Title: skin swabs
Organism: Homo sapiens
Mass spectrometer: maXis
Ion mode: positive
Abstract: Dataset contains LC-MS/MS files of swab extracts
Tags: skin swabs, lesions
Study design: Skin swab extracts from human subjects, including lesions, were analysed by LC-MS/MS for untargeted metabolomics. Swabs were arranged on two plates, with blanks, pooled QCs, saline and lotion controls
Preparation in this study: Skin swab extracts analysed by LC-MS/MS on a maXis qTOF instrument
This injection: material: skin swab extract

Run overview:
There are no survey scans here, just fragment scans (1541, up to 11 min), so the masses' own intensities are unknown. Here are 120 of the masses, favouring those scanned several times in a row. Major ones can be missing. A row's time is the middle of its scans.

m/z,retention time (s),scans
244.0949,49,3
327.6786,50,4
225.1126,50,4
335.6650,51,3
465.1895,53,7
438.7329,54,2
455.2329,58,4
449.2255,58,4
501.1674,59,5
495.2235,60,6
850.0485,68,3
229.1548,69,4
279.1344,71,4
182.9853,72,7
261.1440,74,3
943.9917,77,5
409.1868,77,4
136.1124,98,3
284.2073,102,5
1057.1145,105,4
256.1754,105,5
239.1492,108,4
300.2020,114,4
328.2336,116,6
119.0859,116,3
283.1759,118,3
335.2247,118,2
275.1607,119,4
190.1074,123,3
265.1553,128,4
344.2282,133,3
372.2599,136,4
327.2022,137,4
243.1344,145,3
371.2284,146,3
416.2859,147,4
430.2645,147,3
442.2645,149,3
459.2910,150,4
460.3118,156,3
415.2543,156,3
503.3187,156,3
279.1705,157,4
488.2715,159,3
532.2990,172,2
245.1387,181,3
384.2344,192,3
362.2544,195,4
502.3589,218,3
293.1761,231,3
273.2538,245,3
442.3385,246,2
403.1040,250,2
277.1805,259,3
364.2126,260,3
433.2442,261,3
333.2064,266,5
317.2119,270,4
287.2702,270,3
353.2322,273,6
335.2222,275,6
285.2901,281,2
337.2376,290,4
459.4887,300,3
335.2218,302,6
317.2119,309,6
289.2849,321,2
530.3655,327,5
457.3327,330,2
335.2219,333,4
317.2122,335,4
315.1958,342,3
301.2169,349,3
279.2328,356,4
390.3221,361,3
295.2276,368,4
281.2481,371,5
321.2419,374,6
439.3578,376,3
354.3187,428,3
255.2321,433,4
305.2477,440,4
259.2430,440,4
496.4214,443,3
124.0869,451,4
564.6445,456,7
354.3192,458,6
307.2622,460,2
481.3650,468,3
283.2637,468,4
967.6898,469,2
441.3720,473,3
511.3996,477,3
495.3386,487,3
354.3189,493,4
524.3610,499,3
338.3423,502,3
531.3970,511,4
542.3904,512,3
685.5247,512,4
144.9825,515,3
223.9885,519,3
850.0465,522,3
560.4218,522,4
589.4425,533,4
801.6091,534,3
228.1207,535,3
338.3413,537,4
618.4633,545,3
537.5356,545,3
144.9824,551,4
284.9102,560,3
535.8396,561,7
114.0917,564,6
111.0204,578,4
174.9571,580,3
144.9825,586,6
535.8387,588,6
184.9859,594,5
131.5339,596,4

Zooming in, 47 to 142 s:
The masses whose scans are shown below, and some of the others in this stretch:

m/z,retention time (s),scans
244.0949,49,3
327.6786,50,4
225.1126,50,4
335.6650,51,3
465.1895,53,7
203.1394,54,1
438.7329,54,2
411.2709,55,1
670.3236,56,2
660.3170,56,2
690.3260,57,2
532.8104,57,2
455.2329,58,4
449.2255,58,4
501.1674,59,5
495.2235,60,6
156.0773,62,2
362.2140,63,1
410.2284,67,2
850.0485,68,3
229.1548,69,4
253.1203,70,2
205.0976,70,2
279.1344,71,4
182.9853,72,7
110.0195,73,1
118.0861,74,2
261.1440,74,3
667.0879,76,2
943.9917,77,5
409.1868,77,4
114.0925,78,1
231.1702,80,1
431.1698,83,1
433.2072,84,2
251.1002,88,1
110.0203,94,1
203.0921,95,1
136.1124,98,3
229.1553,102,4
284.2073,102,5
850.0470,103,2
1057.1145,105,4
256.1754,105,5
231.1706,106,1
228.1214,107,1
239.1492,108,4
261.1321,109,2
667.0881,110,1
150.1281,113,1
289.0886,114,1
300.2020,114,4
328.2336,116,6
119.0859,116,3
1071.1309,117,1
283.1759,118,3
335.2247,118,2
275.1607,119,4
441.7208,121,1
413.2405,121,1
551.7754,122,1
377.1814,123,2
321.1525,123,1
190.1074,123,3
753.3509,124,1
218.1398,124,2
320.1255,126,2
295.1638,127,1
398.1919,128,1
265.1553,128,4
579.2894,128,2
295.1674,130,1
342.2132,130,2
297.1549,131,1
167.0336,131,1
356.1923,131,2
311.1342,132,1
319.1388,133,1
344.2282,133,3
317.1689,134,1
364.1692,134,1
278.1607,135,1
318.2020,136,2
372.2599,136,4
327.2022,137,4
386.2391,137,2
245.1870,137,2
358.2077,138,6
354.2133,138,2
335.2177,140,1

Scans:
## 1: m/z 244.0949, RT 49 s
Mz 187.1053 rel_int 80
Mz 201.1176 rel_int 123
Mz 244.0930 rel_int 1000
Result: Tentative composition C9H19KNO4+. This ion alone may not settle the call.

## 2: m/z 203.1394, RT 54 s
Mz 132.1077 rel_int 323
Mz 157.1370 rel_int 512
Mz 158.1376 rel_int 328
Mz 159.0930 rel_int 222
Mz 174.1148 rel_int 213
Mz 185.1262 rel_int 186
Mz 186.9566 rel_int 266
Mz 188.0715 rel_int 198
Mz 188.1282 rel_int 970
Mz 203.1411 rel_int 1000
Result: Tentative composition C9H19N2O3+. A better scan would help confirm this.

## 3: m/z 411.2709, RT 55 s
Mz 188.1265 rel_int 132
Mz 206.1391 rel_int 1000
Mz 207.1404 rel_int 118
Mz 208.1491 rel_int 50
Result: [2M+H]+ of C9H19NO4, probably Dexpanthenol, CC(C)(CO)C(O)C(=O)NCCCO. This ion alone may not settle the call.
Fragment ions: m/z 188.1265 C9H18NO3+ | m/z 206.1391 C9H20NO4+

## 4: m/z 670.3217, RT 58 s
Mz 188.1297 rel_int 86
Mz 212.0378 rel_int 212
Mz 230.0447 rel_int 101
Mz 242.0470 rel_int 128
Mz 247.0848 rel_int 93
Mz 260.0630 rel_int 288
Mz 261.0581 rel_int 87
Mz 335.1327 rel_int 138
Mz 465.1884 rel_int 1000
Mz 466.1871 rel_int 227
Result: Tentative composition C36H48NO11+.
Fragment ions: m/z 188.1297 C9H18NO3+ | m/z 212.0378 C5H10NO8+ | m/z 230.0447 C12H8NO4+ | m/z 242.0470 C13H8NO4+ | m/z 260.0630 C6H14NO10+ | m/z 335.1327 C14H23O9+ | m/z 465.1884 C27H29O7+ | m/z 466.1871 C26H28NO7+

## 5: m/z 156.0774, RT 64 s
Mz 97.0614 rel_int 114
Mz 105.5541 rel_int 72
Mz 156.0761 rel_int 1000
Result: Tentative composition C6H10N3O2+. A better scan would help confirm this.

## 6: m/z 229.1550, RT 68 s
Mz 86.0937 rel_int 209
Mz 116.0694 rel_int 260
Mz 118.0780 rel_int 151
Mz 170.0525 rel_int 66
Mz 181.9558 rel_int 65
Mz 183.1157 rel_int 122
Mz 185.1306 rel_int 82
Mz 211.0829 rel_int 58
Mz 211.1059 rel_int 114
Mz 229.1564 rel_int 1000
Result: Composition C11H21N2O3+; not identified further. A better scan would help confirm this.

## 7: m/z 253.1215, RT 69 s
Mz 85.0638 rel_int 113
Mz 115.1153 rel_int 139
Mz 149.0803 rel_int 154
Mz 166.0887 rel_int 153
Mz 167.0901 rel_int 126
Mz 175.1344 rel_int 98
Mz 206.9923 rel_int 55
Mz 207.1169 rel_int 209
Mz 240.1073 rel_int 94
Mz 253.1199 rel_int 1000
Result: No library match. Candidate ion formulas, none certain: C9H21N2O4S+ 0.34. Losses from the precursor: CH2O2 to 207.1169.

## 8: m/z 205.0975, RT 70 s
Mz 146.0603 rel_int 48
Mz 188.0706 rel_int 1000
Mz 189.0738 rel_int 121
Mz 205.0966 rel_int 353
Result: Composition C11H13N2O2+; not identified further. Likely class: Indoles and derivatives.
Fragment ions: m/z 146.0603 C9H8NO+ (loss of C2H5NO) | m/z 188.0706 C11H10NO2+ (loss of NH3) | m/z 205.0966 C11H13N2O2+ (precursor)

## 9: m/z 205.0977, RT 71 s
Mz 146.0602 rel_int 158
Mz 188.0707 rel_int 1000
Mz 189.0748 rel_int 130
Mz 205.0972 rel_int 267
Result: Composition C11H13N2O2+; not identified further.
Fragment ions: m/z 146.0602 C9H8NO+ (loss of C2H5NO) | m/z 188.0707 C11H10NO2+ (loss of NH3) | m/z 205.0972 C11H13N2O2+ (precursor)

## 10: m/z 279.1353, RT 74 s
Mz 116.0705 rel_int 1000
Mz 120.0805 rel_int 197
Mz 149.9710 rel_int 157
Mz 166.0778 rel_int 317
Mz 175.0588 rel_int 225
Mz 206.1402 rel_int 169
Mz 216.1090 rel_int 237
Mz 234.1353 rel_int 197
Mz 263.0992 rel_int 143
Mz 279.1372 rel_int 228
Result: [M+H]+ of C14H18N2O4; a weak lead is tyrosyl-proline, NC(Cc1ccc(O)cc1)C(=O)N1CCCC1C(=O)O or something close to it. A better scan would help confirm this.
Fragment ions: m/z 116.0705 C5H10NO2+ | m/z 120.0805 C8H10N+ | m/z 279.1372 C14H19N2O4+ (precursor)

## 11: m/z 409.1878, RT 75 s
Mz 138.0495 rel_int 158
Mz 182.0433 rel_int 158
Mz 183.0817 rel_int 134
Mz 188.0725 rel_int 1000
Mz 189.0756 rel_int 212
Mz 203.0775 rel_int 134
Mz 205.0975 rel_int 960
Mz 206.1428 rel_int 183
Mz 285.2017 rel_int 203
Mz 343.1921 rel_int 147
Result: Composition C22H25N4O4+; not identified further.
Fragment ions: m/z 183.0817 C13H11O+ | m/z 188.0725 C11H10NO2+ | m/z 203.0775 C6H11N4O4+ | m/z 205.0975 C11H13N2O2+

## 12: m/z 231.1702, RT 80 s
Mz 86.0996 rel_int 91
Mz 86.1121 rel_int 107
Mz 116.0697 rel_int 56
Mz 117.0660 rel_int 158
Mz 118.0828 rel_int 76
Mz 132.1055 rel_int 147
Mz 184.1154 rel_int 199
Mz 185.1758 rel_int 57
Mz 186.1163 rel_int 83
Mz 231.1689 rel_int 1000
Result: Composition C11H23N2O3+; not identified further. A better scan would help confirm this.

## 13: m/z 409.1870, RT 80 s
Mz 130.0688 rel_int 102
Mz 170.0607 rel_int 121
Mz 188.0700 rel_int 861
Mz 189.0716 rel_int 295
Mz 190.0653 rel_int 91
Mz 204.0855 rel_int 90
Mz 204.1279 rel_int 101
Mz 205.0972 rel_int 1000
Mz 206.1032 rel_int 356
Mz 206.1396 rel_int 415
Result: Tentative composition C22H25N4O4+.
Fragment ions: m/z 170.0607 C11H8NO+ | m/z 188.0700 C11H10NO2+ | m/z 190.0653 C14H8N+ | m/z 205.0972 C11H13N2O2+

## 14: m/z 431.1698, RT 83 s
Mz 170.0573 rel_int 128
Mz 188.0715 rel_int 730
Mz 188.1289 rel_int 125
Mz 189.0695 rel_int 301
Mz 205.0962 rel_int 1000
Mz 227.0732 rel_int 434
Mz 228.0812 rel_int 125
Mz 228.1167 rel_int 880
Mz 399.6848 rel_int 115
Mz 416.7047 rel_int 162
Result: Tentative composition C22H24N4NaO4+. This ion alone may not settle the call.
Fragment ions: m/z 188.0715 C11H10NO2+ | m/z 188.1289 C9H18NO3+

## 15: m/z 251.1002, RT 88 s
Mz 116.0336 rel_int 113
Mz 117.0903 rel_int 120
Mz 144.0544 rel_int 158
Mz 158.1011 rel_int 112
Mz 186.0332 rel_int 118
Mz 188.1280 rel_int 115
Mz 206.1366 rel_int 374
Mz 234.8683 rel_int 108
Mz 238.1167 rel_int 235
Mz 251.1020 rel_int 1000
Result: Tentative composition C10H16N2NaO4+. This ion alone may not settle the call.

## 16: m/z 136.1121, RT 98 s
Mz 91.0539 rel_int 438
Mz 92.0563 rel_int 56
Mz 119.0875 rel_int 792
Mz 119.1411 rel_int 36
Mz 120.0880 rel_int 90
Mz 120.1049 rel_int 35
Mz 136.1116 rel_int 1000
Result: Composition C9H14N+; not identified further. Likely class: Benzene and substituted derivatives.
Fragment ions: m/z 91.0539 C7H7+ (loss of C2H7N) | m/z 119.0875 C9H11+ (loss of NH3) | m/z 136.1116 C9H14N+ (precursor)

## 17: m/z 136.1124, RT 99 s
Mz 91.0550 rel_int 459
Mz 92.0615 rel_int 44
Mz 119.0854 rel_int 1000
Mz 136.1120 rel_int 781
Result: Composition C9H14N+; not identified further. Likely class: Benzene and substituted derivatives.
Fragment ions: m/z 91.0550 C7H7+ (loss of C2H7N) | m/z 119.0854 C9H11+ (loss of NH3) | m/z 136.1120 C9H14N+ (precursor)

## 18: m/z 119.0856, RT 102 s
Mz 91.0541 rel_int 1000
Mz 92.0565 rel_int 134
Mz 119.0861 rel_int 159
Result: Composition C9H11+; not identified further.
Fragment ions: m/z 91.0541 C7H7+ (loss of C2H4) | m/z 119.0861 C9H11+ (precursor)

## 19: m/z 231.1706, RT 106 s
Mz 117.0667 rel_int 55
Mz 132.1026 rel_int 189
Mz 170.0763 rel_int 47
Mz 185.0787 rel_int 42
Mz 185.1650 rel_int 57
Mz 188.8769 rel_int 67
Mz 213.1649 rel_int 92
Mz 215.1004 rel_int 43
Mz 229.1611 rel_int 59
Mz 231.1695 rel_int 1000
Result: Tentative composition C11H23N2O3+.

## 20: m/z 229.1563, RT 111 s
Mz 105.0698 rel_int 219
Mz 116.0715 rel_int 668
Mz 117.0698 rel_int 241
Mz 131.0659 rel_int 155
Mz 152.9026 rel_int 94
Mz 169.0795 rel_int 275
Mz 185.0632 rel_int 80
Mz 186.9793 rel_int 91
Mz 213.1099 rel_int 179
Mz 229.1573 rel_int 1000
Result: Likely formula C11H20N2O3 ([M+H]+, ion C11H21N2O3+). A better scan would help confirm this.
Fragment ions: m/z 105.0698 C8H9+ | m/z 116.0715 C5H10NO2+ | m/z 117.0698 C9H9+ | m/z 229.1573 C11H21N2O3+ (precursor)

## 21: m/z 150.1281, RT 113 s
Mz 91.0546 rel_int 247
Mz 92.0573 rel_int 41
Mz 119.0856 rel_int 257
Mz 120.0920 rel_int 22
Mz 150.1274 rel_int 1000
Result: Composition C10H16N+; not identified further.
Fragment ions: m/z 91.0546 C7H7+ (loss of C3H9N) | m/z 119.0856 C9H11+ (loss of CH5N) | m/z 150.1274 C10H16N+ (precursor)

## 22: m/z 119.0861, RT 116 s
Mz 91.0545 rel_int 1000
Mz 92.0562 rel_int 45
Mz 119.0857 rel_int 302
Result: Composition C9H11+; not identified further. Possibly formed in the source.
Fragment ions: m/z 91.0545 C7H7+ (loss of C2H4) | m/z 119.0857 C9H11+ (precursor)

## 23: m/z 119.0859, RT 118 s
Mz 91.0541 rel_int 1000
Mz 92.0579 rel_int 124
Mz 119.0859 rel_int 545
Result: Composition C9H11+; not identified further.
Fragment ions: m/z 91.0541 C7H7+ (loss of C2H4) | m/z 119.0859 C9H11+ (precursor)

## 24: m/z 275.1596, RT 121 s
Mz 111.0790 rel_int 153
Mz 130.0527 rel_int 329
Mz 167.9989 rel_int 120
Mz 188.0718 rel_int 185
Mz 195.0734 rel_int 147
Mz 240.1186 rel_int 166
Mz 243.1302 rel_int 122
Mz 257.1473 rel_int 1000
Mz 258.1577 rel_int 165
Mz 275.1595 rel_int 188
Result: [M+H]+ of C12H22N2O5; best candidate, uncertain: N(2)-(3-hydroxy-3-methylhexanoyl)-glutamine, CCCC(C)(O)CC(=O)NC(CCC(N)=O)C(=O)O. Likely class: Carboxylic acids and derivatives. A better scan would help confirm this.
Possible structures for C12H22N2O5 [M+H]+ (probability): N(2)-(3-hydroxy-3-methylhexanoyl)-glutamine, CCCC(C)(O)CC(=O)NC(CCC(N)=O)C(=O)O: 54% | not listed: 46%
Fragment ions: m/z 111.0790 C7H11O+ | m/z 257.1473 C12H21N2O4+ (loss of H2O) | m/z 275.1595 C12H23N2O5+ (precursor)

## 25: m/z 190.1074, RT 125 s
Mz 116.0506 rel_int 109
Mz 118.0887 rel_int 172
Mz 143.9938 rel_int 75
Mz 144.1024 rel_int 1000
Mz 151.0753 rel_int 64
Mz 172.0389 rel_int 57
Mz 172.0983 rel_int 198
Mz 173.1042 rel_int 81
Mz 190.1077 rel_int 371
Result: Composition C8H16NO4+; not identified further. Likely class: Carboxylic acids and derivatives.
Fragment ions: m/z 144.1024 C7H14NO2+ (loss of CH2O2) | m/z 172.0983 C8H14NO3+ (loss of H2O) | m/z 190.1077 C8H16NO4+ (precursor)

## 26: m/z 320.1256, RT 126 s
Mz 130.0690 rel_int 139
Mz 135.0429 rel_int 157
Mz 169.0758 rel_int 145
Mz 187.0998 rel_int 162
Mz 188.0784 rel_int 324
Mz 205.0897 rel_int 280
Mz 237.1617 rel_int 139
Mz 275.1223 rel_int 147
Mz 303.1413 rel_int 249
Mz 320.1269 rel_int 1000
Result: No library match. Formula: undetermined.

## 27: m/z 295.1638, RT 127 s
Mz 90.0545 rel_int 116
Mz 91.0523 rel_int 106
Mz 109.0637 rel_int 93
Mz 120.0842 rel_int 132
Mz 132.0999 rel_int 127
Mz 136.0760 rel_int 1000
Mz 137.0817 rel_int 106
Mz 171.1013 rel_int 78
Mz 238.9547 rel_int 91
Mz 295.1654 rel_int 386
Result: [M+H]+ of C15H22N2O4; a weak lead is H-Tyr-Leu-OH, CC(C)CC(NC(=O)C(N)Cc1ccc(O)cc1)C(=O)O or something close to it. Likely class: Carboxylic acids and derivatives.
Possible structures for C15H22N2O4 [M+H]+ (probability): H-Tyr-Leu-OH, CC(C)CC(NC(=O)C(N)Cc1ccc(O)cc1)C(=O)O: 9% | CCCCC(NC(=O)C(N)Cc1ccc(O)cc1)C(=O)O: 8% | H-Tyr-Ile-OH, CCC(C)C(NC(=O)C(N)Cc1ccc(O)cc1)C(=O)O: 6% | not listed: 77%
Fragment ions: m/z 90.0545 C3H8NO2+ | m/z 109.0637 C7H9O+ | m/z 136.0760 C8H10NO+ | m/z 171.1013 C9H15O3+ | m/z 295.1654 C15H23N2O4+ (precursor)

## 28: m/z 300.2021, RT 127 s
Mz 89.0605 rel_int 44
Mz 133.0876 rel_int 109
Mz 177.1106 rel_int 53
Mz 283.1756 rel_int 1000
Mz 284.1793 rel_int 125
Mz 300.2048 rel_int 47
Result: [M+NH4]+ of C12H26O7: Hexaethylene glycol, OCCOCCOCCOCCOCCOCCO. Likely class: Organooxygen compounds.
Possible structures for C12H26O7 [M+NH4]+ (probability): Hexaethylene glycol, OCCOCCOCCOCCOCCOCCO: 96% | not listed: 4%
Fragment ions: m/z 89.0605 C4H9O2+ (piece *CCOCCO) | m/z 133.0876 C6H13O3+ (piece *CCOCCOCCO) | m/z 283.1756 C12H27O7+ (loss of NH3) | m/z 300.2048 C12H30NO7+ (precursor)

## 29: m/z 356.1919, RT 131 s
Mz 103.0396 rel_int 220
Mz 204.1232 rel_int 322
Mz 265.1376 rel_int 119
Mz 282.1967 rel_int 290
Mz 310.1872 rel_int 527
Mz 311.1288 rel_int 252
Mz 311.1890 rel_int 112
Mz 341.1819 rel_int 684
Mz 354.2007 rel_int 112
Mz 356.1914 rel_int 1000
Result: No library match. Formula: undetermined. Losses from the precursor: CH2O2 to 310.1872.

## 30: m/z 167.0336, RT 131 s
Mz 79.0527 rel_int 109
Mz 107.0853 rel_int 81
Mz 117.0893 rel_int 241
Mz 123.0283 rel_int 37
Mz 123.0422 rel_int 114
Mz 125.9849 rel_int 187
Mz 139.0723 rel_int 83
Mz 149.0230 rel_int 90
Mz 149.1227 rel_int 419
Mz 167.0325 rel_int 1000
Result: Tentative composition C8H7O4+.

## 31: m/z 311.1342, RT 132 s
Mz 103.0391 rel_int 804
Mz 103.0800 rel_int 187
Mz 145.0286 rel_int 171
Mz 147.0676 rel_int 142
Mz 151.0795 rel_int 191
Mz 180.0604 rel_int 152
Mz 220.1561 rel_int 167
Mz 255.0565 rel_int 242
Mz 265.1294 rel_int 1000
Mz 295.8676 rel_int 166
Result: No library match. Formula: undetermined. Losses from the precursor: CH2O2 to 265.1294.

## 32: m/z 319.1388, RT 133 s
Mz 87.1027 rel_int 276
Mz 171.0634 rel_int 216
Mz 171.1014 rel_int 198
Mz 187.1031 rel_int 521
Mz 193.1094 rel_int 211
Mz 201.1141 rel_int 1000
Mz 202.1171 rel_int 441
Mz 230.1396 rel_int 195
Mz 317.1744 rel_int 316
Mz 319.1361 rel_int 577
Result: Tentative composition C12H24NaO8+. This ion alone may not settle the call.

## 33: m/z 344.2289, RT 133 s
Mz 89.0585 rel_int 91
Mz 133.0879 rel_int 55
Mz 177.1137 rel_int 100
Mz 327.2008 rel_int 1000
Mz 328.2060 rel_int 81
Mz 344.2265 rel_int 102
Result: [M+NH4]+ of C14H30O8: heptaethylene glycol, OCCOCCOCCOCCOCCOCCOCCO.
Possible structures for C14H30O8 [M+NH4]+ (probability): heptaethylene glycol, OCCOCCOCCOCCOCCOCCOCCO: 95% | not listed: 5%
Fragment ions: m/z 89.0585 C4H9O2+ (piece *CCOCCO) | m/z 177.1137 C8H17O4+ (piece *CCOCCOCCOCCO) | m/z 327.2008 C14H31O8+ (loss of NH3) | m/z 344.2265 C14H34NO8+ (precursor)

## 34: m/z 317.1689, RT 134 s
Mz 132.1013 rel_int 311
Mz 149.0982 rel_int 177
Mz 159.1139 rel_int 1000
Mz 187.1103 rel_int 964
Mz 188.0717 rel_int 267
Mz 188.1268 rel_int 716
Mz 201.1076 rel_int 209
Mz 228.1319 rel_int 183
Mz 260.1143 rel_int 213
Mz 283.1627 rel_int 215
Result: Tentative composition C14H25N2O6+. A better scan would help confirm this.
Possible structures for C14H24N2O6 [M+H]+ (probability): Mycosporine-lysine, COC1=C(NCCCCC(N)C(=O)O)CC(O)(CO)CC1=O: 10% | not listed: 90%
Fragment ions: m/z 132.1013 C6H14NO2+ | m/z 159.1139 C7H15N2O2+ | m/z 187.1103 C13H15O+ | m/z 188.0717 C11H10NO2+ | m/z 188.1268 C9H18NO3+ | m/z 260.1143 C11H18NO6+ (loss of C3H7N)

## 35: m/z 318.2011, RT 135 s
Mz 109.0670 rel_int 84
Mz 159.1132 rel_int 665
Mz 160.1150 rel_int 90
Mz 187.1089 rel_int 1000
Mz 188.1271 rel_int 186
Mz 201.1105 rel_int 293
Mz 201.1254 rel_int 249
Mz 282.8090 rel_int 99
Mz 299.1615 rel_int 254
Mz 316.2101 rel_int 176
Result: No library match. Candidate ion formulas, none certain: C14H28N3O5+ 0.12.

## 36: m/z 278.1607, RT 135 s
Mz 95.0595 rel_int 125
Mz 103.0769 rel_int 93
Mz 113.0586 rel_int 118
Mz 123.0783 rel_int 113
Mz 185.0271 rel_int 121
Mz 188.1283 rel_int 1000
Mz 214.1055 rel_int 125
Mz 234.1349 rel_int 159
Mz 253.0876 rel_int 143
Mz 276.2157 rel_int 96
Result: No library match. Candidate ion formulas, none certain: C12H24NO6+ 0.33.

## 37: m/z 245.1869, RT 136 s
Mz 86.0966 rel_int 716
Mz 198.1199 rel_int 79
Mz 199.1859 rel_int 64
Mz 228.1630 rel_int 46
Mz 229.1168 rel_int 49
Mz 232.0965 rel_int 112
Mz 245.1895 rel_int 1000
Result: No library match. Candidate ion formulas, none certain: C12H25N2O3+ 0.17. By mass alone: 86.0966 C5H12N+. Commonly read as 86.0966 (leucine or isoleucine immonium), though other structures fit.

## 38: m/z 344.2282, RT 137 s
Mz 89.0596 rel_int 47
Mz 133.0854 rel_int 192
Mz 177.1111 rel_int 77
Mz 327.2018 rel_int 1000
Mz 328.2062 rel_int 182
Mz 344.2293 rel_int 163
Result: [M+NH4]+ of C14H30O8: heptaethylene glycol, OCCOCCOCCOCCOCCOCCOCCO.
Possible structures for C14H30O8 [M+NH4]+ (probability): heptaethylene glycol, OCCOCCOCCOCCOCCOCCOCCO: 97% | not listed: 3%
Fragment ions: m/z 89.0596 C4H9O2+ (piece *CCOCCO) | m/z 133.0854 C6H13O3+ (piece *CCOCCOCCO) | m/z 177.1111 C8H17O4+ (piece *CCOCCOCCOCCO) | m/z 327.2018 C14H31O8+ (loss of NH3) | m/z 344.2293 C14H34NO8+ (precursor)

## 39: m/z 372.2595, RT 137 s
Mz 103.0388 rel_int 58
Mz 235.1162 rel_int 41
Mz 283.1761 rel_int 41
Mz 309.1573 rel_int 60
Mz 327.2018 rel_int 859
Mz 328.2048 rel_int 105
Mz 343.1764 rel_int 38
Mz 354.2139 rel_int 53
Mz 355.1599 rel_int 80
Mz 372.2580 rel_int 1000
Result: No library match. Formula: undetermined. Losses from the precursor: C2H7N to 327.2018. By mass alone: 103.0388 C4H7O3+.

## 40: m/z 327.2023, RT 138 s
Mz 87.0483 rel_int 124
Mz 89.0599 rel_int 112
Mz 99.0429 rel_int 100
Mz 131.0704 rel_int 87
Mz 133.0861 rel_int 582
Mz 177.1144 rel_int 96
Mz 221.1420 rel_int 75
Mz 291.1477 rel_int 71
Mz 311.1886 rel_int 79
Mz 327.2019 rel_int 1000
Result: Appears at about the same time as scan 33, and the two masses fit one molecule, C14H30O8, as [M+NH4]+ there and [M+H]+ here. [M+H]+ of C14H30O8, probably heptaethylene glycol, OCCOCCOCCOCCOCCOCCOCCO. Likely class: Organooxygen compounds.
Possible structures for C14H30O8 [M+H]+ (probability): heptaethylene glycol, OCCOCCOCCOCCOCCOCCOCCO: 86% | not listed: 14%
Fragment ions: m/z 89.0599 C4H9O2+ (piece *CCOCCO) | m/z 99.0429 C5H7O2+ | m/z 131.0704 C6H11O3+ | m/z 133.0861 C6H13O3+ (piece *CCOCCOCCO) | m/z 177.1144 C8H17O4+ (piece *CCOCCOCCOCCO) | m/z 327.2019 C14H31O8+ (precursor)

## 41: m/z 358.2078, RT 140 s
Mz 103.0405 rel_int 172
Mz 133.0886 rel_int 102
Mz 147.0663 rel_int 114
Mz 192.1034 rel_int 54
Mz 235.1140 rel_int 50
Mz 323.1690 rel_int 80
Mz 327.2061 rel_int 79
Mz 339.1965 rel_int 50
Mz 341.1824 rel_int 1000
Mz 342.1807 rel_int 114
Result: Likely formula C15H27N5O5 ([M+H]+, ion C15H28N5O5+).
Fragment ions: m/z 103.0405 C4H7O3+ | m/z 192.1034 C11H14NO2+ | m/z 323.1690 C15H23N4O4+ (loss of H2O + NH3) | m/z 341.1824 C15H25N4O5+ (loss of NH3) | m/z 342.1807 C14H24N5O5+ (loss of CH4)

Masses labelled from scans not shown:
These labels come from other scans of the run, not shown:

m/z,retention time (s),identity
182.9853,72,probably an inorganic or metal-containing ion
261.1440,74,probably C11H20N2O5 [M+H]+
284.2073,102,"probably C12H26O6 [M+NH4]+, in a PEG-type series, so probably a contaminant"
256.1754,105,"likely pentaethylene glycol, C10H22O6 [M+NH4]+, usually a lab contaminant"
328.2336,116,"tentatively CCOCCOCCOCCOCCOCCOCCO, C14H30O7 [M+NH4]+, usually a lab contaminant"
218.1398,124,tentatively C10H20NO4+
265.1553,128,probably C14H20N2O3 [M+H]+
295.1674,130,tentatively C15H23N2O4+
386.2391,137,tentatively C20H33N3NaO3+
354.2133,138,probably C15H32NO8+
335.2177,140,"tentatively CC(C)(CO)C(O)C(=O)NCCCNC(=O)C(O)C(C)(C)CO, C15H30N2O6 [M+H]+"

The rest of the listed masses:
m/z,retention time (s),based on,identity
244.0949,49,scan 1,tentatively C9H19KNO4+
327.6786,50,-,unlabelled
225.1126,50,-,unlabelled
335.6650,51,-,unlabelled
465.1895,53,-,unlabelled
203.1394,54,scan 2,tentatively C9H19N2O3+
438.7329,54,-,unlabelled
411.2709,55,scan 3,"likely Dexpanthenol, C9H19NO4 [2M+H]+"
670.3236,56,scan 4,tentatively C36H48NO11+
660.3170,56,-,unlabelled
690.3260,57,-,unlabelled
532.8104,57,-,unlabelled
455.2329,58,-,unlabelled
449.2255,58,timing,probably [2M+K]+ of the molecule that gives 411.2709 (likely Dexpanthenol)
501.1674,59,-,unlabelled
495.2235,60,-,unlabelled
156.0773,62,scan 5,tentatively C6H10N3O2+
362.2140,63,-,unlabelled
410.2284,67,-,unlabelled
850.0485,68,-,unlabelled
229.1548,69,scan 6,probably C11H21N2O3+
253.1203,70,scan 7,unlabelled
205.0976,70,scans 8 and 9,C11H13N2O2+
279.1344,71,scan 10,"tentatively tyrosyl-proline or an isomer, C14H18N2O4 [M+H]+"
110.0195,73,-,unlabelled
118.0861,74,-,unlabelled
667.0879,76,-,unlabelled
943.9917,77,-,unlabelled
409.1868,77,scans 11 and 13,C22H25N4O4+
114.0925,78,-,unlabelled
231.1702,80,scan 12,probably C11H23N2O3+
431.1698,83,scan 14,tentatively C22H24N4NaO4+
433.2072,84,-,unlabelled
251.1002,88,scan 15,tentatively C10H16N2NaO4+
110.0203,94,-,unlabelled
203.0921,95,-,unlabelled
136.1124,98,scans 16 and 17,C9H14N+
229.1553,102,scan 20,probably C11H20N2O3 [M+H]+
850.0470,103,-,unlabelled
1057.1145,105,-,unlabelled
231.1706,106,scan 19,tentatively C11H23N2O3+
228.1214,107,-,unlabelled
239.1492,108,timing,"probably [M+H]+ of the molecule that gives 256.1754 (likely pentaethylene glycol), usually a lab contaminant"
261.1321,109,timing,"probably [M+Na]+ of the molecule that gives 256.1754 (likely pentaethylene glycol), usually a lab contaminant"
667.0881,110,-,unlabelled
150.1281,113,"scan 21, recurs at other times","C10H16N+ (perhaps background, or a peak's tail)"
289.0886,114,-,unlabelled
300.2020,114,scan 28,"Hexaethylene glycol, C12H26O7 [M+NH4]+, usually a lab contaminant"
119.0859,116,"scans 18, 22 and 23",C9H11+
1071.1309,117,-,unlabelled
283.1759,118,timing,"probably [M+H]+ of the molecule that gives 300.2020 (Hexaethylene glycol), usually a lab contaminant"
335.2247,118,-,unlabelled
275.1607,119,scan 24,"tentatively N(2)-(3-hydroxy-3-methylhexanoyl)-glutamine, C12H22N2O5 [M+H]+"
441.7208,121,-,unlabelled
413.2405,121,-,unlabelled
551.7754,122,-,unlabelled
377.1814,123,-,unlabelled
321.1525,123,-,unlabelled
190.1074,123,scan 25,C8H16NO4+
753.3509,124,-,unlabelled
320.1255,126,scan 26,unlabelled
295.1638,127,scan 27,"tentatively H-Tyr-Leu-OH or an isomer, C15H22N2O4 [M+H]+"
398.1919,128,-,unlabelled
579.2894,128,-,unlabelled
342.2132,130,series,"probably an ethoxylated polymer, one of a series 44.026 Da apart in neutral mass"
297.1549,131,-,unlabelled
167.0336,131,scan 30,tentatively C8H7O4+
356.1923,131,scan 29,unlabelled
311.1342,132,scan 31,unlabelled
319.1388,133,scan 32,tentatively C12H24NaO8+
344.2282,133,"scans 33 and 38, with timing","probably [M+NH4]+ of the molecule that gives 327.2022 (likely heptaethylene glycol), usually a lab contaminant"
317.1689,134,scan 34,tentatively C14H25N2O6+
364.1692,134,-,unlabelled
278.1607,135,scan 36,unlabelled
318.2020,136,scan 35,unlabelled
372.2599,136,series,"probably an ethoxylated polymer, one of a series 44.026 Da apart in neutral mass"
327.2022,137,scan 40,"likely heptaethylene glycol, C14H30O8 [M+H]+, usually a lab contaminant"
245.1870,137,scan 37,unlabelled
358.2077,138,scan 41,probably C15H27N5O5 [M+H]+

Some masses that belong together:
- At 55 s, 2 masses probably come from one molecule, likely Dexpanthenol (C9H19NO4): 411.2709 [2M+H]+ and 449.2255 [2M+K]+.
- At 105 s, 3 masses probably come from one molecule, likely pentaethylene glycol (C10H22O6), usually a lab contaminant: 256.1754 [M+NH4]+, 239.1492 [M+H]+ and 261.1321 [M+Na]+.
- At 114 s, 2 masses probably come from one molecule, Hexaethylene glycol (C12H26O7), usually a lab contaminant: 300.2020 [M+NH4]+ and 283.1759 [M+H]+.
- At 137 s, 2 masses probably come from one molecule, likely heptaethylene glycol (C14H30O8), usually a lab contaminant: 327.2022 [M+H]+ and 344.2282 [M+NH4]+.